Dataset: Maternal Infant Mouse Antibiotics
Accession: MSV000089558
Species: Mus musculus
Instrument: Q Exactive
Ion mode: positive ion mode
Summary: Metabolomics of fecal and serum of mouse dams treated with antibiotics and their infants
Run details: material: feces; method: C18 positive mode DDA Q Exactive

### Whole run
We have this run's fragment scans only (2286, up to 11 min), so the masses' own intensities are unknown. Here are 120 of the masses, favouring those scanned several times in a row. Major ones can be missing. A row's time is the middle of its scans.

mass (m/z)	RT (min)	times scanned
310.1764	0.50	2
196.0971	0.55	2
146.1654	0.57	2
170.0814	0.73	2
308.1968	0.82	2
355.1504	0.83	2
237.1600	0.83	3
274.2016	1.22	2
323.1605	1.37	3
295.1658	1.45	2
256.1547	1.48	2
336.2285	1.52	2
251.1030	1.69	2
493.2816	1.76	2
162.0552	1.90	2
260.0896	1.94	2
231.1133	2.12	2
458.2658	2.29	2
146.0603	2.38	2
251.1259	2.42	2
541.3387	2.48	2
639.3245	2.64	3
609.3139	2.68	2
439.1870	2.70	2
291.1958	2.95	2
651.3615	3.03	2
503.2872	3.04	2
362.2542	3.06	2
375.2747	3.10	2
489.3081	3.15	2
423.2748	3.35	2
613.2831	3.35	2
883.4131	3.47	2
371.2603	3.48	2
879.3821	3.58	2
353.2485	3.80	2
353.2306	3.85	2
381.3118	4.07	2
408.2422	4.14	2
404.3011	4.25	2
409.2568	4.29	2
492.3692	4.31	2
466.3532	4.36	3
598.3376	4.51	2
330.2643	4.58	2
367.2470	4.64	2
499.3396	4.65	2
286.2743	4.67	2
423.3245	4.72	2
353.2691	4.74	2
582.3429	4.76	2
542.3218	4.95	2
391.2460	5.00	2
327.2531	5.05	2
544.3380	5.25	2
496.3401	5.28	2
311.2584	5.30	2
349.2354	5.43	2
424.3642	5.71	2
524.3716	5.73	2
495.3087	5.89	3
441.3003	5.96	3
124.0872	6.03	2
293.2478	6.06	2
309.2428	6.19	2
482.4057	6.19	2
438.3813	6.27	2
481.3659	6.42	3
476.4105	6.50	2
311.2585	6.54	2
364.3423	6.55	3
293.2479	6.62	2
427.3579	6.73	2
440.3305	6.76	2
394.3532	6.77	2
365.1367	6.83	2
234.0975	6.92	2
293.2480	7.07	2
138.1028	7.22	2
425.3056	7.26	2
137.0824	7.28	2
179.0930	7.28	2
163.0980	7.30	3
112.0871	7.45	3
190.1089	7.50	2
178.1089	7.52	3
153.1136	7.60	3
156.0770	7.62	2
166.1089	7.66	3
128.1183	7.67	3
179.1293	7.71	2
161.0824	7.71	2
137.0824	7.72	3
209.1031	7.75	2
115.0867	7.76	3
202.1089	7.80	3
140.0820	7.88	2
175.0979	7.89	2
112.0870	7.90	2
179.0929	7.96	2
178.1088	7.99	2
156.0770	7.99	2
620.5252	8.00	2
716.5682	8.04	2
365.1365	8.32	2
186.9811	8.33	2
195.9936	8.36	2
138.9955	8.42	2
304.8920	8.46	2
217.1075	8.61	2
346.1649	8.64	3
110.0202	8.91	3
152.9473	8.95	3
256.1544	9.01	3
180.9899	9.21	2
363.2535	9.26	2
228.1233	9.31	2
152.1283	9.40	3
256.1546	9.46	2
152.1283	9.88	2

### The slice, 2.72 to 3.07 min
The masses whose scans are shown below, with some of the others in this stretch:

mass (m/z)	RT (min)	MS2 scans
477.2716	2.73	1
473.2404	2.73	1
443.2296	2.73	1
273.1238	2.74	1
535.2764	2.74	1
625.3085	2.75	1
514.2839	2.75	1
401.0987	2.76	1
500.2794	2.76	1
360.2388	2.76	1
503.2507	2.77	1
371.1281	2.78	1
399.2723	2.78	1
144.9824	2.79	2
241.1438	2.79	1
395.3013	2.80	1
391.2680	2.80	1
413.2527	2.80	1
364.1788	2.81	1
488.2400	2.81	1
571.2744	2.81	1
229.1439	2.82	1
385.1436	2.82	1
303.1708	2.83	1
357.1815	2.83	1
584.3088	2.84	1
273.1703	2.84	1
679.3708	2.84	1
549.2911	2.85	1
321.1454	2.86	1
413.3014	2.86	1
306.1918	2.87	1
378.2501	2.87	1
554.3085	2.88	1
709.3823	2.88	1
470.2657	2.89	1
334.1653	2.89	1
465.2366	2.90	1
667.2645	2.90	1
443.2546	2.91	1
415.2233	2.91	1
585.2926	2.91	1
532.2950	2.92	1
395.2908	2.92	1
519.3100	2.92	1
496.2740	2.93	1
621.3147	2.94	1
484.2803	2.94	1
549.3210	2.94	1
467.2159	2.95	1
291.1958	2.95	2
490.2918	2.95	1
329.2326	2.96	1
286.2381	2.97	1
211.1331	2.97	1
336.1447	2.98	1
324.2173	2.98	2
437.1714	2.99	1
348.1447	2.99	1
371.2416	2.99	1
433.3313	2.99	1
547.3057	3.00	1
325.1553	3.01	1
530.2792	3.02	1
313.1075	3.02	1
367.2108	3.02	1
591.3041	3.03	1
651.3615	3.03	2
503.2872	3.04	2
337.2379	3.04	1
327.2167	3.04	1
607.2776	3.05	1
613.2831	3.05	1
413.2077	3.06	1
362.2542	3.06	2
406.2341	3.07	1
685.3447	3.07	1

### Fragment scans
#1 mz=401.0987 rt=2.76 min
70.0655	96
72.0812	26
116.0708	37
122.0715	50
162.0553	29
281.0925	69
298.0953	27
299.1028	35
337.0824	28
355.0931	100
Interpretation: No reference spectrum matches. Ranked ion formulas (unconfirmed): C19H17N2O8+, score 0.90. If right, neutral C19H16N2O8, [M+H]+. Under C19H17N2O8+: assigned product ions: 355.0931 C18H15N2O6+, 337.0824 C18H13N2O5+, 299.1028 C16H15N2O4+, 281.0925 C16H13N2O3+, 162.0553 C9H8NO2+, 116.0708 C5H10NO2+, 70.0655 C4H8N+. Precursor loses CH2O2 to 355.0931, CH2O2 + H2O to 337.0824.

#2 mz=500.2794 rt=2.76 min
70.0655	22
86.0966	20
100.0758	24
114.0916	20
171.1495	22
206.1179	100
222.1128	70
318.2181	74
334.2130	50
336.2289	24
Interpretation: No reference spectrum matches. Ranked ion formulas (unconfirmed): C24H42N3O6S+, score 0.50. If right, neutral C24H41N3O6S, [M+H]+. Under C24H42N3O6S+: fragments: 336.2289 C18H30N3O3+, 334.2130 C18H28N3O3+, 318.2181 C18H28N3O2+, 222.1128 C12H16NO3+, 206.1179 C12H16NO2+, 171.1495 C9H19N2O+, 114.0916 C6H12NO+, 100.0758 C5H10NO+, 86.0966 C5H12N+, 70.0655 C4H8N+.

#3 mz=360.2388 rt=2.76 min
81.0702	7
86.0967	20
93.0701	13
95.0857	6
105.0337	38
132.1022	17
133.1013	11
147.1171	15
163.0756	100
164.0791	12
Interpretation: Ion formula probably C18H34NO6+. Another ion of the same compound would help confirm this.
Peaks: 163.0756 = C10H11O2+ | 147.1171 = C11H15+ | 133.1013 = C10H13+ | 132.1022 = C6H14NO2+ | 105.0337 = C7H5O+ | 95.0857 = C7H11+ | 93.0701 = C7H9+ | 86.0967 = C5H12N+ | 81.0702 = C6H9+

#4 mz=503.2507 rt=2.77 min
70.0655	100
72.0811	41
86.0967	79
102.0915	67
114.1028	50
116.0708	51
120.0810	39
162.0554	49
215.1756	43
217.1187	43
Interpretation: Ion formula probably C25H35N4O7+.
Peaks: 217.1187 = C9H17N2O4+ | 215.1756 = C11H23N2O2+ | 162.0554 = C9H8NO2+ | 120.0810 = C8H10N+ | 116.0708 = C5H10NO2+ | 114.1028 = C5H12N3+ | 102.0915 = C5H12NO+ | 86.0967 = C5H12N+ | 72.0811 = C4H10N+ | 70.0655 = C4H8N+

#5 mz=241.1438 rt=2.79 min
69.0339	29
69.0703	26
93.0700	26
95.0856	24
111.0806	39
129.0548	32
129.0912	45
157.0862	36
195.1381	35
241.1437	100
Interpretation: Ion C13H21O4+, likely [M+H]+ of C13H20O4; structure open.
Peaks: 241.1437 = C13H21O4+ (precursor) | 195.1381 = C12H19O2+ | 157.0862 = C8H13O3+ | 129.0912 = C7H13O2+ | 129.0548 = C6H9O3+ | 111.0806 = C7H11O+ | 95.0856 = C7H11+ | 93.0700 = C7H9+ | 69.0703 = C5H9+ | 69.0339 = C4H5O+

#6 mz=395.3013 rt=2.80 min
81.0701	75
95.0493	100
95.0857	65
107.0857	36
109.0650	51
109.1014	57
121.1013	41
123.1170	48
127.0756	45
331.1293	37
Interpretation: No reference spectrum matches. Formula: undetermined. By mass alone: 127.0756 C7H11O2+, 123.1170 C9H15+, 109.1014 C8H13+, 109.0650 C7H9O+, 107.0857 C8H11+, 95.0857 C7H11+, 95.0493 C6H7O+, 81.0701 C6H9+.

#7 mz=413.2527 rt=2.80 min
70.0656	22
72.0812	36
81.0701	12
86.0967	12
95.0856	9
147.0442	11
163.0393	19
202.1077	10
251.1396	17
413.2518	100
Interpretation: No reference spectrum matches. Ranked ion formulas (unconfirmed): C21H34N4NaO3+, score 0.11. By mass alone: 95.0856 C7H11+, 86.0967 C5H12N+, 81.0701 C6H9+, 72.0812 C4H10N+, 70.0656 C4H8N+. Possible markers: 86.0967 (leucine or isoleucine immonium), 70.0656 (proline immonium).

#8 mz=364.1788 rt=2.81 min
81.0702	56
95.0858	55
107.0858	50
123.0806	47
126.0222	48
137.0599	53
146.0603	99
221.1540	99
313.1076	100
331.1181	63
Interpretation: Ion C16H30NO6S+, likely [M+H]+ of C16H29NO6S; structure open. A better scan would help confirm this.
Peaks: 221.1540 = C14H21O2+ | 146.0603 = C9H8NO+ | 137.0599 = C8H9O2+ | 126.0222 = C2H8NO3S+ | 123.0806 = C8H11O+ | 107.0858 = C8H11+ | 95.0858 = C7H11+ | 81.0702 = C6H9+
Candidates for C16H29NO6S [M+H]+, with the chance of each: CCCCCC(=O)CCC(=O)CCCCC(=O)NCCS(=O)(=O)O (in silico) (12%) | CCCCCC(=O)CCCC(=O)CCCC(=O)NCCS(=O)(=O)O (in silico) (3%) | not listed (85%)

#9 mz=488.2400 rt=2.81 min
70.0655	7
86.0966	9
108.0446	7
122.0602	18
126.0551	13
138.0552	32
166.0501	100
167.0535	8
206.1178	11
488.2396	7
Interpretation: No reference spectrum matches. Ranked ion formulas (unconfirmed): C25H34N3O7+, score 0.46. By mass alone: 138.0552 C7H8NO2+, 126.0551 C6H8NO2+, 122.0602 C7H8NO+, 108.0446 C6H6NO+, 86.0966 C5H12N+, 70.0655 C4H8N+.

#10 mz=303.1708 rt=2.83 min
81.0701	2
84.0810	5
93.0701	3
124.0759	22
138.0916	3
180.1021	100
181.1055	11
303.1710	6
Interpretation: Ion formula probably C17H23N2O3+.
Peaks: 303.1710 = C17H23N2O3+ (precursor) | 180.1021 = C10H14NO2+ | 124.0759 = C7H10NO+ | 84.0810 = C5H10N+

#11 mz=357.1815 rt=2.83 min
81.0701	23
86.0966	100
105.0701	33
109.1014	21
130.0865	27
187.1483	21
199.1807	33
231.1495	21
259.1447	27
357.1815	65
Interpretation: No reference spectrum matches. Ranked ion formulas (unconfirmed): C20H25N2O4+, score 0.84. If right, neutral C20H24N2O4, [M+H]+. Under C20H25N2O4+: fragments: 259.1447 C15H19N2O2+, 231.1495 C14H19N2O+, 187.1483 C14H19+, 130.0865 C6H12NO2+, 109.1014 C8H13+, 105.0701 C8H9+, 86.0966 C5H12N+, 81.0701 C6H9+.

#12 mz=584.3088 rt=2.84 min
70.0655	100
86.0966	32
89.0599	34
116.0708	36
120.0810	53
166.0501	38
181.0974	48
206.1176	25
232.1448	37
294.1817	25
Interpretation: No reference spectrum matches. Formula: undetermined. By mass alone: 120.0810 C8H10N+, 116.0708 C5H10NO2+, 89.0599 C4H9O2+, 86.0966 C5H12N+, 70.0655 C4H8N+. Possible markers: 120.0810 (phenylalanine immonium), 89.0599 (polyethylene glycol unit), 86.0966 (leucine or isoleucine immonium).

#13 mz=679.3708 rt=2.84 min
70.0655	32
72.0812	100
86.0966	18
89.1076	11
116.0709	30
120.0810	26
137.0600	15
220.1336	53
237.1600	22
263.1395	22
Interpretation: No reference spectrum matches. Formula: undetermined. By mass alone: 137.0600 C8H9O2+, 120.0810 C8H10N+, 116.0709 C5H10NO2+, 89.1076 C4H13N2+, 86.0966 C5H12N+, 72.0812 C4H10N+, 70.0655 C4H8N+. Possible markers: 120.0810 (phenylalanine immonium), 86.0966 (leucine or isoleucine immonium), 70.0655 (proline immonium).

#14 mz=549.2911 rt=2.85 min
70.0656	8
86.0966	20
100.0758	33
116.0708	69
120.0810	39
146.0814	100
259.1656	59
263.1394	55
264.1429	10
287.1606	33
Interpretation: Ion formula probably C27H41N4O8+.
Peaks: 287.1606 = C13H23N2O5+ | 263.1394 = C14H19N2O3+ | 259.1656 = C12H23N2O4+ | 146.0814 = C6H12NO3+ | 120.0810 = C8H10N+ | 116.0708 = C5H10NO2+ | 100.0758 = C5H10NO+ | 86.0966 = C5H12N+ | 70.0656 = C4H8N+

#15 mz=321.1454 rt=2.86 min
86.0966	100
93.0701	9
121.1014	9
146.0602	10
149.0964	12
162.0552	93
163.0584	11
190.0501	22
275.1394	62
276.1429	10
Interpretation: Ion C16H21N2O5+, likely [M+H]+ of C16H20N2O5; structure open.
Peaks: 275.1394 = C15H19N2O3+ | 190.0501 = C10H8NO3+ | 162.0552 = C9H8NO2+ | 149.0964 = C10H13O+ | 146.0602 = C9H8NO+ | 93.0701 = C7H9+ | 86.0966 = C5H12N+

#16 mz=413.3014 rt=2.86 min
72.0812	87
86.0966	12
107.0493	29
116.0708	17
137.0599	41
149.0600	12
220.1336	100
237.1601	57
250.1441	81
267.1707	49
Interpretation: Ion formula probably C22H41N2O5+.
Peaks: 267.1707 = C14H23N2O3+ | 237.1601 = C13H21N2O2+ | 220.1336 = C13H18NO2+ | 149.0600 = C9H9O2+ | 137.0599 = C8H9O2+ | 116.0708 = C5H10NO2+ | 107.0493 = C7H7O+ | 86.0966 = C5H12N+ | 72.0812 = C4H10N+

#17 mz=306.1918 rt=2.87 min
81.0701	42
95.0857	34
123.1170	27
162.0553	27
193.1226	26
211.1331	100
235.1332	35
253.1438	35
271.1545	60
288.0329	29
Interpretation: Composition C14H28NO6+; not identified further. A better scan would help confirm this.
Peaks: 271.1545 = C14H23O5+ | 253.1438 = C14H21O4+ | 235.1332 = C14H19O3+ | 211.1331 = C12H19O3+ | 193.1226 = C12H17O2+ | 162.0553 = C9H8NO2+ | 123.1170 = C9H15+ | 95.0857 = C7H11+ | 81.0701 = C6H9+

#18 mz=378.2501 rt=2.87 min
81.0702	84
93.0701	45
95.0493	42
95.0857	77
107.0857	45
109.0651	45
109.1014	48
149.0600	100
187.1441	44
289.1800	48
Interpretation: Ion formula probably C18H36NO7+.
Peaks: 289.1800 = C18H25O3+ | 149.0600 = C9H9O2+ | 109.1014 = C8H13+ | 109.0651 = C7H9O+ | 107.0857 = C8H11+ | 95.0857 = C7H11+ | 95.0493 = C6H7O+ | 93.0701 = C7H9+ | 81.0702 = C6H9+

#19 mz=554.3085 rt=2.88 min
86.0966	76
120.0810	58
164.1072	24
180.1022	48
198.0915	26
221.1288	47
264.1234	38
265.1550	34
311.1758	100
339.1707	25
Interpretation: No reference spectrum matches. Formula: undetermined. By mass alone: 164.1072 C10H14NO+, 120.0810 C8H10N+, 86.0966 C5H12N+. Possible markers: 120.0810 (phenylalanine immonium), 86.0966 (leucine or isoleucine immonium).

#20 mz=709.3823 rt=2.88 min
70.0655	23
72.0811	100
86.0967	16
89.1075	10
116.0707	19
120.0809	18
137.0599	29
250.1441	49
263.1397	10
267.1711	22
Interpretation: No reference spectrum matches. Formula: undetermined. By mass alone: 137.0599 C8H9O2+, 120.0809 C8H10N+, 116.0707 C5H10NO2+, 89.1075 C4H13N2+, 86.0967 C5H12N+, 72.0811 C4H10N+, 70.0655 C4H8N+. Possible markers: 120.0809 (phenylalanine immonium), 86.0967 (leucine or isoleucine immonium), 70.0655 (proline immonium).

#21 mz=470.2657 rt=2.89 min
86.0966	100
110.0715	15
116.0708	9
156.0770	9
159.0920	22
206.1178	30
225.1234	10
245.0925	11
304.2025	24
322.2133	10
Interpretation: Ion formula probably C26H36N3O5+. Another ion of the same compound would help confirm this.
Peaks: 322.2133 = C17H28N3O3+ | 304.2025 = C17H26N3O2+ | 245.0925 = C13H13N2O3+ | 225.1234 = C11H17N2O3+ | 206.1178 = C12H16NO2+ | 159.0920 = C10H11N2+ | 156.0770 = C6H10N3O2+ | 116.0708 = C5H10NO2+ | 110.0715 = C5H8N3+ | 86.0966 = C5H12N+

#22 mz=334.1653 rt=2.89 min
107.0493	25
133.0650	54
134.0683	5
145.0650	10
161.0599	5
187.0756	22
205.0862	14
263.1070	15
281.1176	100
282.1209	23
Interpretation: Ion C18H24NO5+, likely [M+NH4]+ of C18H20O5; structure open.
Peaks: 281.1176 = C18H17O3+ | 263.1070 = C18H15O2+ | 205.0862 = C12H13O3+ | 187.0756 = C12H11O2+ | 161.0599 = C10H9O2+ | 145.0650 = C10H9O+ | 133.0650 = C9H9O+ | 107.0493 = C7H7O+

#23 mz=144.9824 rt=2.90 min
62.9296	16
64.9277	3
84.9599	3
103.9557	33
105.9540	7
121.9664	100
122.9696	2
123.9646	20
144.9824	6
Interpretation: Likely inorganic or metal-containing ion.

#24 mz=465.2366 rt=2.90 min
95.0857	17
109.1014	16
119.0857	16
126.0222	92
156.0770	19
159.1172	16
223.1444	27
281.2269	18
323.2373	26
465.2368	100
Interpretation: Ion C25H34N2NaO5+, likely [M+Na]+ of C25H34N2O5; structure open. Another ion of the same compound would help confirm this.
Peaks: 465.2368 = C25H34N2NaO5+ (precursor) | 323.2373 = C23H31O+ | 281.2269 = C21H29+ | 223.1444 = C12H19N2O2+ | 159.1172 = C12H15+ | 119.0857 = C9H11+ | 109.1014 = C8H13+ | 95.0857 = C7H11+

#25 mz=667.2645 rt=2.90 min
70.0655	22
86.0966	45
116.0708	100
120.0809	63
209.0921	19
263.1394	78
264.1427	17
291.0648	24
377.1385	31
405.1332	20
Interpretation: Ion formula probably C30H43N4O11S+. Class: Carboxylic acids and derivatives.
Peaks: 405.1332 = C16H25N2O8S+ | 263.1394 = C14H19N2O3+ | 209.0921 = C10H13N2O3+ | 120.0809 = C8H10N+ | 116.0708 = C5H10NO2+ | 86.0966 = C5H12N+ | 70.0655 = C4H8N+

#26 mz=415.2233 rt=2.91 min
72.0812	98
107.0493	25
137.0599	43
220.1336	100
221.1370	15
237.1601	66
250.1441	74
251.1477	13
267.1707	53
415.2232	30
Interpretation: Ion C23H31N2O5+, likely [M+H]+ of C23H30N2O5; structure open. Class: Phenols.
Peaks: 415.2232 = C23H31N2O5+ (precursor) | 267.1707 = C14H23N2O3+ | 250.1441 = C14H20NO3+ | 237.1601 = C13H21N2O2+ | 220.1336 = C13H18NO2+ | 137.0599 = C8H9O2+ | 107.0493 = C7H7O+ | 72.0812 = C4H10N+
Candidates for C23H30N2O5 [M+H]+, with the chance of each: COc1cc(CCC(=O)NCCCCNC(=O)CCc2ccc(O)cc2)ccc1O (in silico) (21%) | not listed (79%)

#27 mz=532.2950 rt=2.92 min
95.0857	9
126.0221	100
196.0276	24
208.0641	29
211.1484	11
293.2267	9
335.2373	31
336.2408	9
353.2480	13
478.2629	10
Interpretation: Ion C26H46NO8S+, likely [M+H]+ of C26H45NO8S; structure open. Class: Steroids and steroid derivatives.
Peaks: 478.2629 = C26H40NO5S+ | 353.2480 = C24H33O2+ | 335.2373 = C24H31O+ | 211.1484 = C16H19+ | 208.0641 = C7H14NO4S+ | 196.0276 = C5H10NO5S+ | 126.0221 = C2H8NO3S+ | 95.0857 = C7H11+
Candidates for C26H45NO8S [M+H]+, with the chance of each: CC(CCC(=O)NCCS(=O)(=O)O)C1CCC2(O)C3C(O)CC4CC(O)CC(O)C4(C)C3CCC12C (4%) | CC(CCC(=O)NCCS(=O)(=O)O)C1CCC2C3C(O)C(O)C4CC(O)CCC4(C)C3CC(O)C12C (in silico) (3%) | CC(CCC(=O)NCCS(=O)(=O)O)C1C(O)CC2C3C(O)C(O)C4CC(O)CCC4(C)C3CCC21C (in silico) (3%) | not listed (90%)

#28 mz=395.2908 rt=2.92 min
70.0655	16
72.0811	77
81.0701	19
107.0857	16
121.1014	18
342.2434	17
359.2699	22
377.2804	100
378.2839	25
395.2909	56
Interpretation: Ion C22H39N2O4+, likely [M+H]+ of C22H38N2O4; structure open.
Peaks: 395.2909 = C22H39N2O4+ (precursor) | 377.2804 = C22H37N2O3+ | 359.2699 = C22H35N2O2+ | 342.2434 = C22H32NO2+ | 107.0857 = C8H11+ | 81.0701 = C6H9+ | 72.0811 = C4H10N+ | 70.0655 = C4H8N+

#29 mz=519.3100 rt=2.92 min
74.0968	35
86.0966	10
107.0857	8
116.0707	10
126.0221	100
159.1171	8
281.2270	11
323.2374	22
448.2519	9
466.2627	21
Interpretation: Ion C25H47N2O7S+, likely [M+NH4]+ of C25H43NO7S; structure open.
Peaks: 466.2627 = C25H40NO5S+ | 448.2519 = C25H38NO4S+ | 281.2270 = C21H29+ | 159.1171 = C12H15+ | 126.0221 = C2H8NO3S+ | 116.0707 = C5H10NO2+ | 107.0857 = C8H11+ | 86.0966 = C5H12N+ | 74.0968 = C4H12N+
Candidates for C25H43NO7S [M+NH4]+, with the chance of each: CC(CC(=O)NCCS(=O)(=O)O)C1CCC2C3C(O)CC4CC(O)CCC4(C)C3CC(O)C12C (16%) | CC(CC(=O)NCCS(=O)(=O)O)C1CCC2C3C(O)C(O)C4CC(O)CCC4(C)C3CCC12C (in silico) (12%) | CC12CCC(O)CC1CC(O)C1C2CC(O)C2(C)C(CCCC(=O)NCCS(=O)(=O)O)CCC12 (4%) | not listed (68%)

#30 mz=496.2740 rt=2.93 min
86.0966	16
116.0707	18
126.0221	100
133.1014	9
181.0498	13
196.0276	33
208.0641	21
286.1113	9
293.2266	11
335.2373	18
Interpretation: Elutes with scan 27, and together they fit one molecule, C26H45NO8S, as [M+H]+ there and [M+H-2H2O]+ here. That would make the ion C26H42NO6S+.
Peaks: 335.2373 = C24H31O+ | 293.2266 = C22H29+ | 286.1113 = C13H20NO4S+ | 208.0641 = C7H14NO4S+ | 196.0276 = C5H10NO5S+ | 181.0498 = C9H9O4+ | 133.1014 = C10H13+ | 126.0221 = C2H8NO3S+ | 116.0707 = C5H10NO2+ | 86.0966 = C5H12N+

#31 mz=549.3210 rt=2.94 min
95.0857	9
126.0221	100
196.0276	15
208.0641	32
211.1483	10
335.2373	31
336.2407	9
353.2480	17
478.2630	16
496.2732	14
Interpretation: Comes out with scan 27, and the two masses fit one molecule, C26H45NO8S, as [M+H]+ there and [M+NH4]+ here. The ion is then C26H49N2O8S+.
Peaks: 496.2732 = C26H42NO6S+ | 478.2630 = C26H40NO5S+ | 211.1483 = C16H19+ | 208.0641 = C7H14NO4S+ | 196.0276 = C5H10NO5S+ | 126.0221 = C2H8NO3S+ | 95.0857 = C7H11+

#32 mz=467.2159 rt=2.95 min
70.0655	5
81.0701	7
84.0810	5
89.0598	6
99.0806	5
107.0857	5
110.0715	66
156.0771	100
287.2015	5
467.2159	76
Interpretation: Composition C24H32N2NaO6+; not identified further. Another ion of the same compound would help confirm this.

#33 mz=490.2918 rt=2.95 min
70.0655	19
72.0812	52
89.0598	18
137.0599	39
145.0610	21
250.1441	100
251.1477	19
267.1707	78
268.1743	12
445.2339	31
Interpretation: Ion formula probably C26H40N3O6+.
Peaks: 445.2339 = C24H33N2O6+ | 267.1707 = C14H23N2O3+ | 250.1441 = C14H20NO3+ | 145.0610 = C5H9N2O3+ | 137.0599 = C8H9O2+ | 72.0812 = C4H10N+ | 70.0655 = C4H8N+

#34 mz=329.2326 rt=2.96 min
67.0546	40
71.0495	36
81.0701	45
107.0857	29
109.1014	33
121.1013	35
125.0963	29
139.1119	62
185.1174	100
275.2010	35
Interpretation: Ion formula probably C18H33O5+.
Peaks: 275.2010 = C18H27O2+ | 185.1174 = C10H17O3+ | 139.1119 = C9H15O+ | 125.0963 = C8H13O+ | 109.1014 = C8H13+ | 107.0857 = C8H11+ | 81.0701 = C6H9+ | 71.0495 = C4H7O+ | 67.0546 = C5H7+

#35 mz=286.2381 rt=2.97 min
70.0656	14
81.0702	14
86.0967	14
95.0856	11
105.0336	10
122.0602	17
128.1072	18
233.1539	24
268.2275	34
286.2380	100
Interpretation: Composition C16H32NO3+; not identified further. A better scan would help confirm this.
Peaks: 286.2380 = C16H32NO3+ (precursor) | 268.2275 = C16H30NO2+ | 128.1072 = C7H14NO+ | 122.0602 = C7H8NO+ | 105.0336 = C7H5O+ | 95.0856 = C7H11+ | 86.0967 = C5H12N+ | 81.0702 = C6H9+ | 70.0656 = C4H8N+

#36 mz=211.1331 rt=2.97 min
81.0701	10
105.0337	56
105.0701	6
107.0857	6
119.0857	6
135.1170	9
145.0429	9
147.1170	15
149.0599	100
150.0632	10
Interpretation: Composition C12H19O3+; not identified further.
Peaks: 149.0599 = C9H9O2+ | 147.1170 = C11H15+ | 135.1170 = C10H15+ | 119.0857 = C9H11+ | 107.0857 = C8H11+ | 105.0701 = C8H9+ | 105.0337 = C7H5O+ | 81.0701 = C6H9+

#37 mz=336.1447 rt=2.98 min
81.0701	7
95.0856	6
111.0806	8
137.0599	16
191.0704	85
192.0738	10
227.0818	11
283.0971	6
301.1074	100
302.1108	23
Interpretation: Ion C17H22NO6+, likely [M+NH4]+ of C17H18O6; structure open.
Peaks: 301.1074 = C17H17O5+ | 283.0971 = C17H15O4+ | 191.0704 = C11H11O3+ | 137.0599 = C8H9O2+ | 111.0806 = C7H11O+ | 95.0856 = C7H11+ | 81.0701 = C6H9+

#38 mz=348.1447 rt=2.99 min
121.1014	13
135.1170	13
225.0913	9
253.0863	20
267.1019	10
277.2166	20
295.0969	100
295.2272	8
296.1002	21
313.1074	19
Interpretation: Ion C18H22NO6+, likely [M+NH4]+ of C18H18O6; structure open.
Peaks: 313.1074 = C18H17O5+ | 295.0969 = C18H15O4+ | 267.1019 = C17H15O3+ | 253.0863 = C16H13O3+ | 225.0913 = C15H13O2+ | 135.1170 = C10H15+
Candidates for C18H18O6 [M+NH4]+, with the chance of each: O=C(O)CCc1ccc(O)c(-c2cc(CCC(=O)O)ccc2O)c1 (20%) | 2,2-bis(3-hydroxyphenyl)hexanedioic acid, O=C(O)CCCC(C(=O)O)(c1cccc(O)c1)c1cccc(O)c1 (5%) | not listed (75%)

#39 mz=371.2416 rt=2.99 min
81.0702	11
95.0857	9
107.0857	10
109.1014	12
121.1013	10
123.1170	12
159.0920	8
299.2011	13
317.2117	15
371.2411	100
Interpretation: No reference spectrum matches. Formula: undetermined. By mass alone: 159.0920 C10H11N2+, 123.1170 C9H15+, 109.1014 C8H13+, 107.0857 C8H11+, 95.0857 C7H11+, 81.0702 C6H9+. Possible markers: 159.0920 (tryptophan immonium).

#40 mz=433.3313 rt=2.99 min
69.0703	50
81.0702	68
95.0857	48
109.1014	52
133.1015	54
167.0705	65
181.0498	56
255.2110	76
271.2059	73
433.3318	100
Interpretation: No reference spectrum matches. Formula: undetermined. By mass alone: 133.1015 C10H13+, 109.1014 C8H13+, 95.0857 C7H11+, 81.0702 C6H9+, 69.0703 C5H9+.

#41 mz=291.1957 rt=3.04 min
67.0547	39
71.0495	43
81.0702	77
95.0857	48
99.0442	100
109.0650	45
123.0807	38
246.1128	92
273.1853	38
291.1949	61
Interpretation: Composition C18H27O3+; not identified further.
Peaks: 291.1949 = C18H27O3+ (precursor) | 273.1853 = C18H25O2+ | 123.0807 = C8H11O+ | 109.0650 = C7H9O+ | 99.0442 = C5H7O2+ | 95.0857 = C7H11+ | 81.0702 = C6H9+ | 71.0495 = C4H7O+ | 67.0547 = C5H7+

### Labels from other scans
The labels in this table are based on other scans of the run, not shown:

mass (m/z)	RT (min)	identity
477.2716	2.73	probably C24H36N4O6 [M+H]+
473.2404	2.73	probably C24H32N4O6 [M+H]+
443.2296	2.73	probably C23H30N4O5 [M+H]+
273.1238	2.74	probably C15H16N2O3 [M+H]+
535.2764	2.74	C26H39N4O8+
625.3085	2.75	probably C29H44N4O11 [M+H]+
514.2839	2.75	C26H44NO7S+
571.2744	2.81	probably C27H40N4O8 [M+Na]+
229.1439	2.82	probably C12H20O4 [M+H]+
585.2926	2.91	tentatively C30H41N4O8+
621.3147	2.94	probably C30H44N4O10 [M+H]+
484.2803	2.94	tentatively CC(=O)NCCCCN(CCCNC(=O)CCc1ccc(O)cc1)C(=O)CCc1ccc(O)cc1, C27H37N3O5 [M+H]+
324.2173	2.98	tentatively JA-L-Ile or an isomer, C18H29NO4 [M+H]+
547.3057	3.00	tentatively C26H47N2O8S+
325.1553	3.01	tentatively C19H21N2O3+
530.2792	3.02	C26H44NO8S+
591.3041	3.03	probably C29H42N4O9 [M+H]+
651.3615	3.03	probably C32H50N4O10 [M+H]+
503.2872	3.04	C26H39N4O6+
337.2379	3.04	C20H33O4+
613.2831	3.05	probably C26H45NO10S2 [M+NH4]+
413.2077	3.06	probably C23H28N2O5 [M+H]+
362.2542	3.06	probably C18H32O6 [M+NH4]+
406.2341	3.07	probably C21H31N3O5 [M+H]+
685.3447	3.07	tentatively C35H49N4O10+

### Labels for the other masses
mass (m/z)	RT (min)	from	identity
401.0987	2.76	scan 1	unlabelled
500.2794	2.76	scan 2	unlabelled
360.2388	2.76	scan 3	tentatively C18H34NO6+
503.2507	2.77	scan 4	tentatively C25H35N4O7+
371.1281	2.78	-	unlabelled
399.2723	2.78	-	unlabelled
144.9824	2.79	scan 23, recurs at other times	probably an inorganic or metal-containing ion (perhaps background, or a peak's tail)
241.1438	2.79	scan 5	probably C13H20O4 [M+H]+
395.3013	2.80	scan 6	unlabelled
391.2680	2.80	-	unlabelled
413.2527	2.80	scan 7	unlabelled
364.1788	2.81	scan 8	probably C16H29NO6S [M+H]+
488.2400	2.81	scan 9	unlabelled
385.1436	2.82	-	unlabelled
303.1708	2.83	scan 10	tentatively C17H23N2O3+
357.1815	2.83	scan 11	unlabelled
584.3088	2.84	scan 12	unlabelled
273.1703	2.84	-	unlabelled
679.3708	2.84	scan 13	unlabelled
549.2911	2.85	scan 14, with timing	probably [M+H]+ of the molecule that gives 571.2744 (C27H40N4O8)
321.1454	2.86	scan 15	probably C16H20N2O5 [M+H]+
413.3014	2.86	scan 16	tentatively C22H41N2O5+
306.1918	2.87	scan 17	probably C14H28NO6+
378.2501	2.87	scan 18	tentatively C18H36NO7+
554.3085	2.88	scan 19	unlabelled
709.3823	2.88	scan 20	unlabelled
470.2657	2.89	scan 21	tentatively C26H36N3O5+
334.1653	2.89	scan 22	probably C18H20O5 [M+NH4]+
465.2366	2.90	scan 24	probably C25H34N2O5 [M+Na]+
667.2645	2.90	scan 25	tentatively C30H43N4O11S+
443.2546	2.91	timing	probably [M+H]+ of the molecule that gives 465.2366 (C25H34N2O5)
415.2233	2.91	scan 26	probably C23H30N2O5 [M+H]+
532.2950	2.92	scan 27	probably C26H45NO8S [M+H]+
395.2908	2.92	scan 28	probably C22H38N2O4 [M+H]+
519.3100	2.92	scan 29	probably C25H43NO7S [M+NH4]+
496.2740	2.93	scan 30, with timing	probably [M+H-2H2O]+ of the molecule that gives 532.2950 (C26H45NO8S)
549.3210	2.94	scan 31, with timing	probably [M+NH4]+ of the molecule that gives 532.2950 (C26H45NO8S)
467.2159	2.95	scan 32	probably C24H32N2NaO6+
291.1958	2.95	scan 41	C18H27O3+
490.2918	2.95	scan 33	tentatively C26H40N3O6+
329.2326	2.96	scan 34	tentatively C18H33O5+
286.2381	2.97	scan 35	probably C16H32NO3+
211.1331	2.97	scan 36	C12H19O3+
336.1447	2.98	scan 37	probably C17H18O6 [M+NH4]+
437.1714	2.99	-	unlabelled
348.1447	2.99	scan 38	probably C18H18O6 [M+NH4]+
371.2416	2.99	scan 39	unlabelled
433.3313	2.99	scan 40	unlabelled
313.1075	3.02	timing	probably [M+H-H2O]+ of the molecule that gives 348.1447 (C18H18O6)
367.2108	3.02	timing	probably [M+Na]+ of the molecule that gives 362.2542 (C18H32O6)
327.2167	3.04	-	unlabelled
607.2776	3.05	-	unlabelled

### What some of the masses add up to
- At 2.81 min, 2 masses probably come from one molecule, C27H40N4O8: 571.2744 [M+Na]+ and 549.2911 [M+H]+.
- At 2.90 min, 2 masses probably come from one molecule, C25H34N2O5: 465.2366 [M+Na]+ and 443.2546 [M+H]+.
- At 2.92 min, 3 masses probably come from one molecule, C26H45NO8S: 532.2950 [M+H]+, 549.3210 [M+NH4]+ and 496.2740 [M+H-2H2O]+.
- At 2.99 min, 2 masses probably come from one molecule, C18H18O6: 348.1447 [M+NH4]+ and 313.1075 [M+H-H2O]+.
- At 3.06 min, 2 masses probably come from one molecule, C18H32O6: 362.2542 [M+NH4]+ and 367.2108 [M+Na]+.